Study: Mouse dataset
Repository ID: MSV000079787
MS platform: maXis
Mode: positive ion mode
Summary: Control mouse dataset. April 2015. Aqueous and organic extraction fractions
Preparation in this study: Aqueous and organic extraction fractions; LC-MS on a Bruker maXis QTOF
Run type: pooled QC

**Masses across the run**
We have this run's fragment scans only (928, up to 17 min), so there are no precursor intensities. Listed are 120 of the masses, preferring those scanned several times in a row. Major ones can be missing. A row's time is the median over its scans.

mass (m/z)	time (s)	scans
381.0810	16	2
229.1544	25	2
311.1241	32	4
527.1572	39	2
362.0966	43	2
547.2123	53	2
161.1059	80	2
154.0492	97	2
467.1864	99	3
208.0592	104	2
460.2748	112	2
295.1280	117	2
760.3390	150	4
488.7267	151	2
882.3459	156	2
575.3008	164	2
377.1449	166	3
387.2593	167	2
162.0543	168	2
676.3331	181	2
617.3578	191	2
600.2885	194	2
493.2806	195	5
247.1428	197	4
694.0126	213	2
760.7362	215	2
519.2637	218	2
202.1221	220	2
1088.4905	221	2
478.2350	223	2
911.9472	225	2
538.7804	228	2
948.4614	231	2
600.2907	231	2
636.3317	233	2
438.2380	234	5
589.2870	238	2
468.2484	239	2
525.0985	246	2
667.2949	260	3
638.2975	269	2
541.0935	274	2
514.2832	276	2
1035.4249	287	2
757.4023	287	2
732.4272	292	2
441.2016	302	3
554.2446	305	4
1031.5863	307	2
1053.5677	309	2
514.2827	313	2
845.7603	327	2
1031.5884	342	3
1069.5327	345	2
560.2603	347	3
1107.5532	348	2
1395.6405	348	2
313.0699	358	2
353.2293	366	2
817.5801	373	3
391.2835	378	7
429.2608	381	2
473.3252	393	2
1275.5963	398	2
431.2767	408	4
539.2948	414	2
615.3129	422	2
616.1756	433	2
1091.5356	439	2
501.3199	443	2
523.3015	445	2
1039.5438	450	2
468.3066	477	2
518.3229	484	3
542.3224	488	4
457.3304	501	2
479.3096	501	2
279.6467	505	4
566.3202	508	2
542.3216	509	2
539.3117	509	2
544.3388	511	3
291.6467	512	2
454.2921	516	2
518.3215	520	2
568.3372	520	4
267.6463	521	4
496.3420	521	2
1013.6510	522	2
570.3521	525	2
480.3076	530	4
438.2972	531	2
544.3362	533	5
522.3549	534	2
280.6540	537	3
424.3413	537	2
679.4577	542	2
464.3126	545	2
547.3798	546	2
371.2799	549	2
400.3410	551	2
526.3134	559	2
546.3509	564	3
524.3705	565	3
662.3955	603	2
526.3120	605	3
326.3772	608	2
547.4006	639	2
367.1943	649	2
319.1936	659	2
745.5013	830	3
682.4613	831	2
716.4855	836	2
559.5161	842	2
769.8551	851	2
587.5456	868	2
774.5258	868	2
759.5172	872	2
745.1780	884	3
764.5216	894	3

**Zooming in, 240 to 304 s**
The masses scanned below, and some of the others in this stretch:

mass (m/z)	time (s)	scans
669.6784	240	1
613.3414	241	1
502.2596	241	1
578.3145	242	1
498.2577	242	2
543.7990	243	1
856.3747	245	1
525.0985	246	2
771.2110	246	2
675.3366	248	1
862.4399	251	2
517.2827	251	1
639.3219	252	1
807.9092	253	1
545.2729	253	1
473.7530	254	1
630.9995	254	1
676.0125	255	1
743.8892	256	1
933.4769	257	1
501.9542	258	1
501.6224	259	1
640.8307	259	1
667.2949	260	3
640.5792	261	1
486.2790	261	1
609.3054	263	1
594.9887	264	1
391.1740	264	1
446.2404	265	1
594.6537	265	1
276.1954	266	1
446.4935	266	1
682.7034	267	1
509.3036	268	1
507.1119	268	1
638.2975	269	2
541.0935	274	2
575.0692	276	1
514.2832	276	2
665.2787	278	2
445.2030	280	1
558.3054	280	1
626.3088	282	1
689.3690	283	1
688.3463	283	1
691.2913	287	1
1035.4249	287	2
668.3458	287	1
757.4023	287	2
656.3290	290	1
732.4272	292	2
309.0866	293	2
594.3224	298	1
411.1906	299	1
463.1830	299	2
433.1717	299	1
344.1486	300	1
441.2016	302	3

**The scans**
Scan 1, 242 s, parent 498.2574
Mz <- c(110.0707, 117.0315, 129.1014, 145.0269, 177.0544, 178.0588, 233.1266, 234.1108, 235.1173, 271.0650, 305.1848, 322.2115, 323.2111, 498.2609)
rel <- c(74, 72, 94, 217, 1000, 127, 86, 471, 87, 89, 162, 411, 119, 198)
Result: [M+H]+ of C27H35N3O6. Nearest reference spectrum Di-feruloyl-spermidine, c1(OC)cc(C=CC(=O)NCCCCNCCCNC(=O)C=Cc2ccc(O)c(OC)c2)ccc1O; the fit is partial, so an isomer is as likely. Class: Benzenoids > Phenols.
Peak formulas, by exact mass:
177.0544 C10H9O3+
234.1108 C13H16NO3+
235.1173 C10H19O6+
305.1848 C17H25N2O3+
322.2115 C17H28N3O3+
323.2111 C21H27N2O+
498.2609 C27H36N3O6+ (precursor)

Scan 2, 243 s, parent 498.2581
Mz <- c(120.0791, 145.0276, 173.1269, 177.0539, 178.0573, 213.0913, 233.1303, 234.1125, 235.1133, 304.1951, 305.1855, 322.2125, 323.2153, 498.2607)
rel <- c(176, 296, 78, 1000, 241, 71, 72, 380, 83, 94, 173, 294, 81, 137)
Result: Tentatively Di-feruloyl-spermidine, COc1cc(C=CC(=O)NCCCCNCCCNC(=O)C=Cc2ccc(O)c(OC)c2)ccc1O (C27H35N3O6, [M+H]+). Estimated probability 0.55.
Peak formulas, by exact mass:
145.0276 C9H5O2+
173.1269 C8H17N2O2+
177.0539 C10H9O3+
213.0913 C14H13O2+
233.1303 C18H17+
234.1125 C13H16NO3+
305.1855 C17H25N2O3+
498.2607 C27H36N3O6+ (precursor)
Candidates for C27H35N3O6 [M+H]+, with the chance of each:
Di-feruloyl-spermidine, COc1cc(C=CC(=O)NCCCCNCCCNC(=O)C=Cc2ccc(O)c(OC)c2)ccc1O: 0.55
COc1cc(C=CC(=O)NCCCN(CCCCN)C(=O)C=Cc2ccc(O)c(OC)c2)ccc1O: 0.15
COc1cc(C=CC(=O)NCCCCN(CCCN)C(=O)C=Cc2ccc(O)c(OC)c2)ccc1O: 0.09
COc1cc(C=CC(=O)N(CCCCNCCCN)C(=O)C=Cc2ccc(O)c(OC)c2)ccc1O: 0.06
none of these: 0.15

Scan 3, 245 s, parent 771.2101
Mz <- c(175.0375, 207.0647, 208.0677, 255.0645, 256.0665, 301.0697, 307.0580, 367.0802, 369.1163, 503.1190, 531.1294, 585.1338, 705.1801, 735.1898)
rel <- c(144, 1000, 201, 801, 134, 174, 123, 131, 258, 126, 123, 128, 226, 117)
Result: Composition C37H39O18+; not identified further. Estimated probability 0.99.
Peak formulas, by exact mass:
175.0375 C10H7O3+
207.0647 C11H11O4+
255.0645 C15H11O4+
301.0697 C16H13O6+
307.0580 C18H11O5+
367.0802 C20H15O7+
369.1163 C17H21O9+
503.1190 C24H23O12+
705.1801 C36H33O15+
735.1898 C37H35O16+ (loss of 2 H2O)

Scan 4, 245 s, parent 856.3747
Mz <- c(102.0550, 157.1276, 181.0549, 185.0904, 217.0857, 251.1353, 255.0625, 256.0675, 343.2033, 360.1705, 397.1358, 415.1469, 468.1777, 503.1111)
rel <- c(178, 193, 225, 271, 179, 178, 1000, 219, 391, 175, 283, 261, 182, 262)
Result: Small ions: 102.0550 C4H8NO2+.

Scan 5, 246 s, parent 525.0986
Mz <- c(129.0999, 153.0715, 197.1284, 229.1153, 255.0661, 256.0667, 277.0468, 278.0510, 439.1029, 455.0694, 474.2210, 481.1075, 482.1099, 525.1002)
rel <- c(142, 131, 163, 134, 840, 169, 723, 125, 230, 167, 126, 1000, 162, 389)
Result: Precursor loses CO2 to 481.1075.

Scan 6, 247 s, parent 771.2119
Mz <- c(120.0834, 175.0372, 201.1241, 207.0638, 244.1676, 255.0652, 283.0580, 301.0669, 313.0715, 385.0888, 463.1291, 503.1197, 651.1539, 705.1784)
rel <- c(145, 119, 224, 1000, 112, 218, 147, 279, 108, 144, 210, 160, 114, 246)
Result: Composition C37H39O18+; not identified further. This scan alone may not settle the call. Estimated probability 0.97.
Peak formulas, by exact mass:
175.0372 C10H7O3+
207.0638 C11H11O4+
255.0652 C15H11O4+
283.0580 C16H11O5+
385.0888 C20H17O8+
463.1291 C15H27O16+
503.1197 C17H27O17+
651.1539 C29H31O17+
705.1784 C36H33O15+

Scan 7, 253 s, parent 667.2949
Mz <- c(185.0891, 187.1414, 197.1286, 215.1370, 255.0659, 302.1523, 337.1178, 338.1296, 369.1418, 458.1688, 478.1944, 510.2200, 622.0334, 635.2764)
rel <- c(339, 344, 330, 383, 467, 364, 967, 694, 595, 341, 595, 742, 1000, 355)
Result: C34H43N4O10+; most likely C34H42N4O10 as [M+H]+. No structure assigned. Estimated probability 0.87. Likely class: Tetrapyrroles and derivatives. This scan alone may not settle the call.
Peak formulas, by exact mass:
197.1286 C10H17N2O2+
215.1370 C10H19N2O3+
302.1523 C21H20NO+
337.1178 C19H17N2O4+
369.1418 C20H21N2O5+
458.1688 C26H24N3O5+
478.1944 C26H28N3O6+
510.2200 C27H32N3O7+
Candidates for C34H42N4O10 [M+H]+, with the chance of each:
COC(=O)C1C(=O)c2c([nH]c(CC3NC(=O)C(C)=C3CCO)c2C)C1c1[nH]c(CC2NC(=O)C(C(O)CO)=C2C)c(C)c1CCC(=O)O (in silico): 0.13
none of these: 0.87

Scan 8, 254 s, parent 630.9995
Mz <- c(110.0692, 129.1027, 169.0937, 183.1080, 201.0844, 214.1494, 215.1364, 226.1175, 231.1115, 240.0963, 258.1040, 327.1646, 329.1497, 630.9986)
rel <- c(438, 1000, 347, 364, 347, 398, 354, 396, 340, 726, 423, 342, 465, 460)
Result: Unknown.

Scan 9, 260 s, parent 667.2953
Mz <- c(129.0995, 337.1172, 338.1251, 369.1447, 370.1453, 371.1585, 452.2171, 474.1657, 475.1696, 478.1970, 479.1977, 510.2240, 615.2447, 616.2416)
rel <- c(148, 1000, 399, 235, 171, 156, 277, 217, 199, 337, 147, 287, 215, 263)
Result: C34H43N4O10+; most likely C34H42N4O10 as [M+H]+. No structure assigned. Estimated probability 0.89. Likely class: Tetrapyrroles and derivatives.
Peak formulas, by exact mass:
337.1172 C19H17N2O4+
338.1251 C19H18N2O4+•
369.1447 C20H21N2O5+
370.1453 C12H24N3O10+
371.1585 C20H23N2O5+
452.2171 C25H30N3O5+
475.1696 C23H27N2O9+
615.2447 C33H35N4O8+
616.2416 C34H36N2O9+•
Candidates for C34H42N4O10 [M+H]+, with the chance of each:
COC(=O)C1C(=O)c2c([nH]c(CC3NC(=O)C(C)=C3CCO)c2C)C1c1[nH]c(CC2NC(=O)C(C(O)CO)=C2C)c(C)c1CCC(=O)O (in silico): 0.16
none of these: 0.84

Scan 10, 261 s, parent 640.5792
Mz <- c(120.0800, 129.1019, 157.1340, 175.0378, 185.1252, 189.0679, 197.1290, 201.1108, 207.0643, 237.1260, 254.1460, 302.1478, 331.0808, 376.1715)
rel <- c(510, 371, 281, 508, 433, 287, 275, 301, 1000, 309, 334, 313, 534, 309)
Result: Small ions: 129.1019 C6H13N2O+, 120.0800 C8H10N+. Often a marker: 120.0800 (phenylalanine immonium); isomers are possible.

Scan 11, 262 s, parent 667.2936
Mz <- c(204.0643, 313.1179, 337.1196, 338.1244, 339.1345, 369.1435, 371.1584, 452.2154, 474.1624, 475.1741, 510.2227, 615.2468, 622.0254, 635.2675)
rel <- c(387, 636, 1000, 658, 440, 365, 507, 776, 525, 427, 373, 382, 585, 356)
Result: C34H43N4O10+; most likely C34H42N4O10 as [M+H]+. No structure assigned. Estimated probability 0.88. Likely class: Tetrapyrroles and derivatives. This scan alone may not settle the call.
Peak formulas, by exact mass:
204.0643 C11H10NO3+
313.1179 C17H17N2O4+
338.1244 C19H18N2O4+•
369.1435 C20H21N2O5+
371.1584 C20H23N2O5+
452.2154 C25H30N3O5+
474.1624 C26H24N3O6+
475.1741 C28H27O7+
635.2675 C33H39N4O9+ (loss of CH4O)
Candidates for C34H42N4O10 [M+H]+, with the chance of each:
COC(=O)C1C(=O)c2c([nH]c(CC3NC(=O)C(C)=C3CCO)c2C)C1c1[nH]c(CC2NC(=O)C(C(O)CO)=C2C)c(C)c1CCC(=O)O (in silico): 0.13
none of these: 0.87

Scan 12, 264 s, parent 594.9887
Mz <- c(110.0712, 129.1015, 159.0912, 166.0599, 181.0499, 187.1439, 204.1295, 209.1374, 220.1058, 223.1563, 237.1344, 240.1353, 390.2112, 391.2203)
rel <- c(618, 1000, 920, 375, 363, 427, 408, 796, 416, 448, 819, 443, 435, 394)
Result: Small ions: 159.0912 C10H11N2+. Often a marker: 159.0912 (tryptophan immonium); isomers are possible.

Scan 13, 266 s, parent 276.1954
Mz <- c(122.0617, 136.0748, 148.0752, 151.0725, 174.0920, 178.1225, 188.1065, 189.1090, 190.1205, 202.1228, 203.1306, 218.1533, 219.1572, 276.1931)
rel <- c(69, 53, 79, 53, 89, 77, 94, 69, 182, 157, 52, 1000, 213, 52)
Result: C17H26NO2+; most likely C17H25NO2 as [M+H]+. No structure assigned. Estimated probability 0.88.
Peak formulas, by exact mass:
136.0748 C8H10NO+
148.0752 C9H10NO+
178.1225 C11H16NO+ (loss of C6H10O)
188.1065 C12H14NO+ (loss of C5H12O)
202.1228 C13H16NO+ (loss of C4H10O)
218.1533 C14H20NO+ (loss of C3H6O)
276.1931 C17H26NO2+ (precursor)

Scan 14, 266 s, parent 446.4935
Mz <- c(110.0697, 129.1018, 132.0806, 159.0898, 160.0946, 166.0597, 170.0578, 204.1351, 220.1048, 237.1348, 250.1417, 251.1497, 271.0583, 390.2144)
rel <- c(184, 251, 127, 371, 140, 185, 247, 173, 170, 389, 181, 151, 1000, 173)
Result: Small ions: 132.0806 C9H10N+.

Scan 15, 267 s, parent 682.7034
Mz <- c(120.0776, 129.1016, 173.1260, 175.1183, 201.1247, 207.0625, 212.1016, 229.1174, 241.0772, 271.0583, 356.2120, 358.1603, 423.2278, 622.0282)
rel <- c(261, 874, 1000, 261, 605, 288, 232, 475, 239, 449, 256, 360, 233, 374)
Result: Unassigned.

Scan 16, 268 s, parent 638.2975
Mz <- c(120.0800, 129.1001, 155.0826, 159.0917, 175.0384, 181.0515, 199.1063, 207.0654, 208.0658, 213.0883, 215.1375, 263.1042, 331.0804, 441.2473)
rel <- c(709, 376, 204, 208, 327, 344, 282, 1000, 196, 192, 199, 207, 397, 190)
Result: Small ions: 120.0800 C8H10N+. Often a marker: 120.0800 (phenylalanine immonium); isomers are possible.

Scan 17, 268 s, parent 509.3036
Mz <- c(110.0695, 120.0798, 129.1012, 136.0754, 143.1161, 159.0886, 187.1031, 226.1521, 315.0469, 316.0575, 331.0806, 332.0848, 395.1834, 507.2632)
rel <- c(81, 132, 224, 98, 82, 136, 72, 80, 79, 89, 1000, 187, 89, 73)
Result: Small ions: 136.0754 C8H10NO+, 120.0798 C8H10N+.

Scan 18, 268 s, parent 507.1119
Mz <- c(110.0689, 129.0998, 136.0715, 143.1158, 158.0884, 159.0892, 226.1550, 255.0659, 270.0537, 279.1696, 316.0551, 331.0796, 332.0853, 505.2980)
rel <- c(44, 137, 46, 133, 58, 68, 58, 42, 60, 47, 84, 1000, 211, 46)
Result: C23H23O13+; most likely C23H22O13 as [M+H]+. No structure assigned. Estimated probability 0.77.
Peak formulas, by exact mass:
331.0796 C17H15O7+

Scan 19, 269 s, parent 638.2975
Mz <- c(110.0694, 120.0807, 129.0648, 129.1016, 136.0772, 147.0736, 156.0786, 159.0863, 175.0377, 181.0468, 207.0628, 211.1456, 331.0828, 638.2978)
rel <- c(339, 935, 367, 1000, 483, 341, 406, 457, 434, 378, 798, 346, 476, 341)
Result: Small ions: 129.0648 C5H9N2O2+, 120.0807 C8H10N+. Often a marker: 120.0807 (phenylalanine immonium); isomers are possible.

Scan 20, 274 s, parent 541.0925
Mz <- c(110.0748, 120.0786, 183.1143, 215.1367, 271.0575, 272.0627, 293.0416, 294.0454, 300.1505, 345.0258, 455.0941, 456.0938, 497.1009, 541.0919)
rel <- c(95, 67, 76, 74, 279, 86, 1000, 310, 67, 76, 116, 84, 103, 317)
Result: [M+Na]+ of C24H22O13; a weak lead is Malonylgenistin, O=C(O)CC(=O)OCC1OC(Oc2cc(O)c3c(=O)c(-c4ccc(O)cc4)coc3c2)C(O)C(O)C1O or something close to it. Estimated probability 0.70.
Peak formulas, by exact mass:
455.0941 C21H20NaO10+ (loss of C3H2O3)
497.1009 C23H22NaO11+ (loss of CO2)
541.0919 C24H22NaO13+ (precursor)
Candidates for C24H22O13 [M+Na]+, with the chance of each:
Malonylgenistin, O=C(O)CC(=O)OCC1OC(Oc2cc(O)c3c(=O)c(-c4ccc(O)cc4)coc3c2)C(O)C(O)C1O: 0.22
O=C(O)CC(=O)OCC1OC(Oc2cc(O)c3c(=O)cc(-c4ccc(O)cc4)oc3c2)C(O)C(O)C1O: 0.16
none of these: 0.62

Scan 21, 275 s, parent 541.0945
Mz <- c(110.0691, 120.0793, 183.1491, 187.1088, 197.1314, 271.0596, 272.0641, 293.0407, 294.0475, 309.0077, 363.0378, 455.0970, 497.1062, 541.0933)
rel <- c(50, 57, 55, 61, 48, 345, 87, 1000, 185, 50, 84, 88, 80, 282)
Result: Likely Malonylgenistin, O=C(O)CC(=O)OCC1OC(Oc2cc(O)c3c(=O)c(-c4ccc(O)cc4)coc3c2)C(O)C(O)C1O or a close isomer (C24H22O13, [M+Na]+). Estimated probability 0.72.
Peak formulas, by exact mass:
197.1314 C15H17+
271.0596 C15H11O5+
293.0407 C15H10NaO5+
294.0475 C15H11NaO5+•
309.0077 C9H9O12+
455.0970 C23H19O10+ (loss of CH3NaO3)
497.1062 C23H22NaO11+ (loss of CO2)
541.0933 C24H22NaO13+ (precursor)
Candidates for C24H22O13 [M+Na]+, with the chance of each:
Malonylgenistin, O=C(O)CC(=O)OCC1OC(Oc2cc(O)c3c(=O)c(-c4ccc(O)cc4)coc3c2)C(O)C(O)C1O: 0.22
O=C(O)CC(=O)OCC1OC(Oc2cc(O)c3c(=O)cc(-c4ccc(O)cc4)oc3c2)C(O)C(O)C1O: 0.16
none of these: 0.62

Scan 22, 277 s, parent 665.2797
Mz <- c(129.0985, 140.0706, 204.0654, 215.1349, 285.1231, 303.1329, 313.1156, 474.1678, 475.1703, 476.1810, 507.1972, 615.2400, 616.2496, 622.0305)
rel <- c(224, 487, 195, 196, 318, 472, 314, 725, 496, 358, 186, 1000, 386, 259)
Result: C34H41N4O10+; most likely C34H40N4O10 as [M+H]+. No structure assigned. Estimated probability 0.89.
Peak formulas, by exact mass:
140.0706 C7H10NO2+
204.0654 C11H10NO3+
285.1231 C16H17N2O3+
303.1329 C16H19N2O4+
313.1156 C17H17N2O4+
474.1678 C31H24NO4+
615.2400 C33H35N4O8+
616.2496 C33H36N4O8+•

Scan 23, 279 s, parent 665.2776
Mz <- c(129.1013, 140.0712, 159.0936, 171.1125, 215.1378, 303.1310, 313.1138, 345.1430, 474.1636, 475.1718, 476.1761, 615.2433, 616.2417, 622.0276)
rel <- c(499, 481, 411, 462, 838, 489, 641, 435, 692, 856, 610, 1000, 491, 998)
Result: C34H41N4O10+; most likely C34H40N4O10 as [M+H]+. No structure assigned. Estimated probability 0.86. Likely class: Tetrapyrroles and derivatives. This scan alone may not settle the call.
Peak formulas, by exact mass:
129.1013 C6H13N2O+
171.1125 C8H15N2O2+
215.1378 C10H19N2O3+
303.1310 C16H19N2O4+
313.1138 C12H17N4O6+
345.1430 C18H21N2O5+
474.1636 C26H24N3O6+
476.1761 C23H28N2O9+•
615.2433 C33H35N4O8+

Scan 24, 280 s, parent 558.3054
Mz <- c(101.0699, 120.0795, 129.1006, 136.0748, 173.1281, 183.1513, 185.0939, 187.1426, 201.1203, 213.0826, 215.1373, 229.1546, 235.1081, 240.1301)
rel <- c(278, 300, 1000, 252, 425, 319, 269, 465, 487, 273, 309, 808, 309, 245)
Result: Small ions: 120.0795 C8H10N+, 101.0699 C4H9N2O+. Often a marker: 120.0795 (phenylalanine immonium); isomers are possible.

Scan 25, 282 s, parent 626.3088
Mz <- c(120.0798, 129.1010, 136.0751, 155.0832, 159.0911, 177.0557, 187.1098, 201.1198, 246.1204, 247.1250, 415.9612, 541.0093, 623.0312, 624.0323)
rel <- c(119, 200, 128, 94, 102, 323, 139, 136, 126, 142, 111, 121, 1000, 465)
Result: Small ions: 159.0911 C10H11N2+, 120.0798 C8H10N+.

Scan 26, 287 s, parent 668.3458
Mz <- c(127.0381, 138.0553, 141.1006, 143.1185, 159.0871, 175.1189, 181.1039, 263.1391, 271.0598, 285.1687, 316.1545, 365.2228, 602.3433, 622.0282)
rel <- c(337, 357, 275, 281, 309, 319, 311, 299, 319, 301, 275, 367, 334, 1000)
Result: Small ions: 138.0553 C7H8NO2+.

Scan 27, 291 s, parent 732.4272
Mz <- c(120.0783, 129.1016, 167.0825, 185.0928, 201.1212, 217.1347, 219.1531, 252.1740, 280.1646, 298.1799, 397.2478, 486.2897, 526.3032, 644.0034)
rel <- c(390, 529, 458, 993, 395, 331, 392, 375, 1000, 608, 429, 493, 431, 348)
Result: Ion formula probably C36H58N7O9+. This scan alone may not settle the call. Estimated probability 0.66.
Peak formulas, by exact mass:
129.1016 C6H13N2O+
252.1740 C18H22N+
280.1646 C14H22N3O3+
298.1799 C19H24NO2+
397.2478 C24H33N2O3+
486.2897 C22H40N5O7+

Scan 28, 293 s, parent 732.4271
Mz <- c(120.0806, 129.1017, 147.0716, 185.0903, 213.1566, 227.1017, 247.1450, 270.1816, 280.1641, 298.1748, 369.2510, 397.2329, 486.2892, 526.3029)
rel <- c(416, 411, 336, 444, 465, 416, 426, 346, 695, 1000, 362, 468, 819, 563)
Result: C36H58N7O9+; most likely C36H57N7O9 as [M+H]+. No structure assigned. This scan alone may not settle the call. Estimated probability 0.72.
Peak formulas, by exact mass:
120.0806 C8H10N+
129.1017 C6H13N2O+
280.1641 C14H22N3O3+
369.2510 C23H33N2O2+

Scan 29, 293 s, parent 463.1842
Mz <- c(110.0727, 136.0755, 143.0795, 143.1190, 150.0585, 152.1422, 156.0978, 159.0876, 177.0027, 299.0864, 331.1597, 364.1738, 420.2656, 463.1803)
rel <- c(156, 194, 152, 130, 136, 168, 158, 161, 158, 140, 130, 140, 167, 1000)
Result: [M+Na]+ of C24H28N2O6; a weak lead is Diferuloyl putrescine, COc1cc(C=CC(=O)NCCCCNC(=O)C=Cc2ccc(O)c(OC)c2)ccc1O or something close to it. Another ion of the same compound would help confirm this. Estimated probability 0.52.
Peak formulas, by exact mass:
136.0755 C8H10NO+
152.1422 C10H18N+
177.0027 C6H4NNaO4+•
299.0864 C15H16NaO5+
331.1597 C16H24N2NaO4+
364.1738 C19H26NO6+ (loss of C5H2NNa)
463.1803 C24H28N2NaO6+ (precursor)

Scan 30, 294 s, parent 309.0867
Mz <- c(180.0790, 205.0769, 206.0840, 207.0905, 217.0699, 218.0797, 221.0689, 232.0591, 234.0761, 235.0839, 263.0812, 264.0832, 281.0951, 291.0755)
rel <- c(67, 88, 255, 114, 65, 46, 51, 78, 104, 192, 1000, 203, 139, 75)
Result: [M+H]+ of C17H12N2O4, probably Flazin, O=C(O)c1cc2c([nH]c3ccccc32)c(-c2ccc(CO)o2)n1. Estimated probability 0.79. Likely class: Harmala alkaloids.
Peak formulas, by exact mass:
180.0790 C13H10N+
206.0840 C14H10N2+•
207.0905 C14H11N2+
221.0689 C14H9N2O+ (loss of C3H4O3)
232.0591 C12H10NO4+ (loss of C5H3N)
263.0812 C16H11N2O2+ (loss of CH2O2)
291.0755 C17H11N2O3+ (loss of H2O)
Candidates for C17H12N2O4 [M+H]+, with the chance of each:
Flazin, O=C(O)c1cc2c([nH]c3ccccc32)c(-c2ccc(CO)o2)n1: 0.79
none of these: 0.21

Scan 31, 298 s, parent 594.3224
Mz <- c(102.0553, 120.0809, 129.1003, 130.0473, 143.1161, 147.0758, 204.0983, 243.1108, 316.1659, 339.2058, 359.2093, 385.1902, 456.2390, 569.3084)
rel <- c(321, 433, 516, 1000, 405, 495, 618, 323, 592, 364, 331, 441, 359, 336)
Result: Small ions: 147.0758 C5H11N2O3+, 120.0809 C8H10N+, 102.0553 C4H8NO2+. Often a marker: 120.0809 (phenylalanine immonium); isomers are possible.

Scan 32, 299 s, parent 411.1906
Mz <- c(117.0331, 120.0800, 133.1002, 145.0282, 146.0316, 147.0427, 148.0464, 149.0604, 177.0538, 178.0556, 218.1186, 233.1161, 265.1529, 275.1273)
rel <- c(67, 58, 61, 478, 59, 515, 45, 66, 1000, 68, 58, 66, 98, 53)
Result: [M+H]+ of C23H26N2O5, probably COc1cc(C=CC(=O)NCCCCNC(=O)C=Cc2ccc(O)cc2)ccc1O. Estimated probability 0.70. Likely class: Cinnamic acids and derivatives.
Peak formulas, by exact mass:
117.0331 C8H5O+
120.0800 C8H10N+
133.1002 C10H13+
145.0282 C9H5O2+
147.0427 C9H7O2+ coumaroyl acylium
177.0538 C10H9O3+ feruloyl acylium
233.1161 C14H17O3+
265.1529 C14H21N2O3+
275.1273 C16H19O4+
Candidates for C23H26N2O5 [M+H]+, with the chance of each:
COc1cc(C=CC(=O)NCCCCNC(=O)C=Cc2ccc(O)cc2)ccc1O: 0.70
Coumaroyl feruloylputrescine, COc1cc(C=CC(=O)N(CCCCN)C(=O)C=Cc2ccc(O)cc2)ccc1O: 0.04
none of these: 0.26

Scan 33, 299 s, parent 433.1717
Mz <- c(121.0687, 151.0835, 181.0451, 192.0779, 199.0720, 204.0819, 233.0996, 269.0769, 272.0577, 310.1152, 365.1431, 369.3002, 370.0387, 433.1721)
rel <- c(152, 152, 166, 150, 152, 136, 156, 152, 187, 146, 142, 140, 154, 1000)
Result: Comes out with scan 32, and together they fit one molecule, C23H26N2O5, as [M+H]+ there and [M+Na]+ here. So this ion is probably C23H26N2NaO5+.

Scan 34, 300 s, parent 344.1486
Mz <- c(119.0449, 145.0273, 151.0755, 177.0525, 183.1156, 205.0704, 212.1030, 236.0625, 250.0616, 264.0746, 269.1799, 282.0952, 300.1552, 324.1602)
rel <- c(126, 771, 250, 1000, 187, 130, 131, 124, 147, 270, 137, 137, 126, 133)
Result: Composition C19H22NO5+; not identified further. Much of the strong signal is not assigned to this ion.

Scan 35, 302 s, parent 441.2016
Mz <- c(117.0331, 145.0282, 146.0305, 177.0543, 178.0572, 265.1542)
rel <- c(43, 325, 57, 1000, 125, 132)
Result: Appears at about the same time as scan 29, and the two masses fit one molecule, C24H28N2O6, as [M+Na]+ there and [M+H]+ here. Diferuloyl putrescine, C24H28N2O6, [M+H]+, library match (level 2). SMILES c1cc(O)c(OC)cc1C=CC(=O)NCCCCNC(=O)C=Cc1ccc(O)c(OC)c1.
Peak formulas, by exact mass:
117.0331 C8H5O+
145.0282 C9H5O2+
177.0543 C10H9O3+ feruloyl acylium
265.1542 C14H21N2O3+ (piece *NCCCCNC(=O)C=Cc1ccc(O)c(OC)c1)

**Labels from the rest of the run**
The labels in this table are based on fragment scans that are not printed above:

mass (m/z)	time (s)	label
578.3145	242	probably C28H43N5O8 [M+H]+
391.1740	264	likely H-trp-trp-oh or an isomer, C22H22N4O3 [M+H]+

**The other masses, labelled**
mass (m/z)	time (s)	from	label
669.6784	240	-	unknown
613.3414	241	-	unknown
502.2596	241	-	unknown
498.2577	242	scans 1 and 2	tentatively Di-feruloyl-spermidine or an isomer, C27H35N3O6 [M+H]+
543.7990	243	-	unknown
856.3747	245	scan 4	unknown
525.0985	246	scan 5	unknown
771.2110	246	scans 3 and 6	C37H39O18+
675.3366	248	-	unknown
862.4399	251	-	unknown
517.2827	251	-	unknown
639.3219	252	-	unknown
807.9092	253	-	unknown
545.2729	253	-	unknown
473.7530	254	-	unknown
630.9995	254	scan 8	unknown
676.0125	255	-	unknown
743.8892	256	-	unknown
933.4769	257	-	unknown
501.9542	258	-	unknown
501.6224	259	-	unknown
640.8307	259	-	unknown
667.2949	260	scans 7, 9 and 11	probably C34H42N4O10 [M+H]+
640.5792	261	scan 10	unknown
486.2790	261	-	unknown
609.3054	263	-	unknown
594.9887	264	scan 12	unknown
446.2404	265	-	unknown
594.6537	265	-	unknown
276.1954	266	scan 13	probably C17H25NO2 [M+H]+
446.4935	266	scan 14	unknown
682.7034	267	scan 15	unknown
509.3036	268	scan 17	unknown
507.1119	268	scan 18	probably C23H22O13 [M+H]+
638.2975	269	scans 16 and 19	unknown
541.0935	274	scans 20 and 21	likely Malonylgenistin or an isomer, C24H22O13 [M+Na]+
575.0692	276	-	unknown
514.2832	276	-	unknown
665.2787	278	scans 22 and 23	probably C34H40N4O10 [M+H]+
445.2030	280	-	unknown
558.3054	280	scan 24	unknown
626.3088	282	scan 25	unknown
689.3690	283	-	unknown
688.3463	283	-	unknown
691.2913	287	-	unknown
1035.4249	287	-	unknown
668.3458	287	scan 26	unknown
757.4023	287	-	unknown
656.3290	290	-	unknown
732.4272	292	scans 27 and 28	probably C36H57N7O9 [M+H]+
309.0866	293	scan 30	likely Flazin, C17H12N2O4 [M+H]+
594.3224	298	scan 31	unknown
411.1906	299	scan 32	likely COc1cc(C=CC(=O)NCCCCNC(=O)C=Cc2ccc(O)cc2)ccc1O, C23H26N2O5 [M+H]+
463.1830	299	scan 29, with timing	probably [M+Na]+ of the molecule that gives 441.2016 (putatively Diferuloyl putrescine)
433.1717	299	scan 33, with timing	probably [M+Na]+ of the molecule that gives 411.1906 (C23H26N2O5)
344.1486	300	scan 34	probably C19H22NO5+ (the spectrum may be mixed)
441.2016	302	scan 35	putatively Diferuloyl putrescine, C24H28N2O6 [M+H]+

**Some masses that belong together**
- At 299 s, 2 masses probably come from one molecule, likely COc1cc(C=CC(=O)NCCCCNC(=O)C=Cc2ccc(O)cc2)ccc1O (C23H26N2O5): 411.1906 [M+H]+ and 433.1717 [M+Na]+.
- At 302 s, 2 masses probably come from one molecule, putatively Diferuloyl putrescine (C24H28N2O6): 441.2016 [M+H]+ and 463.1830 [M+Na]+.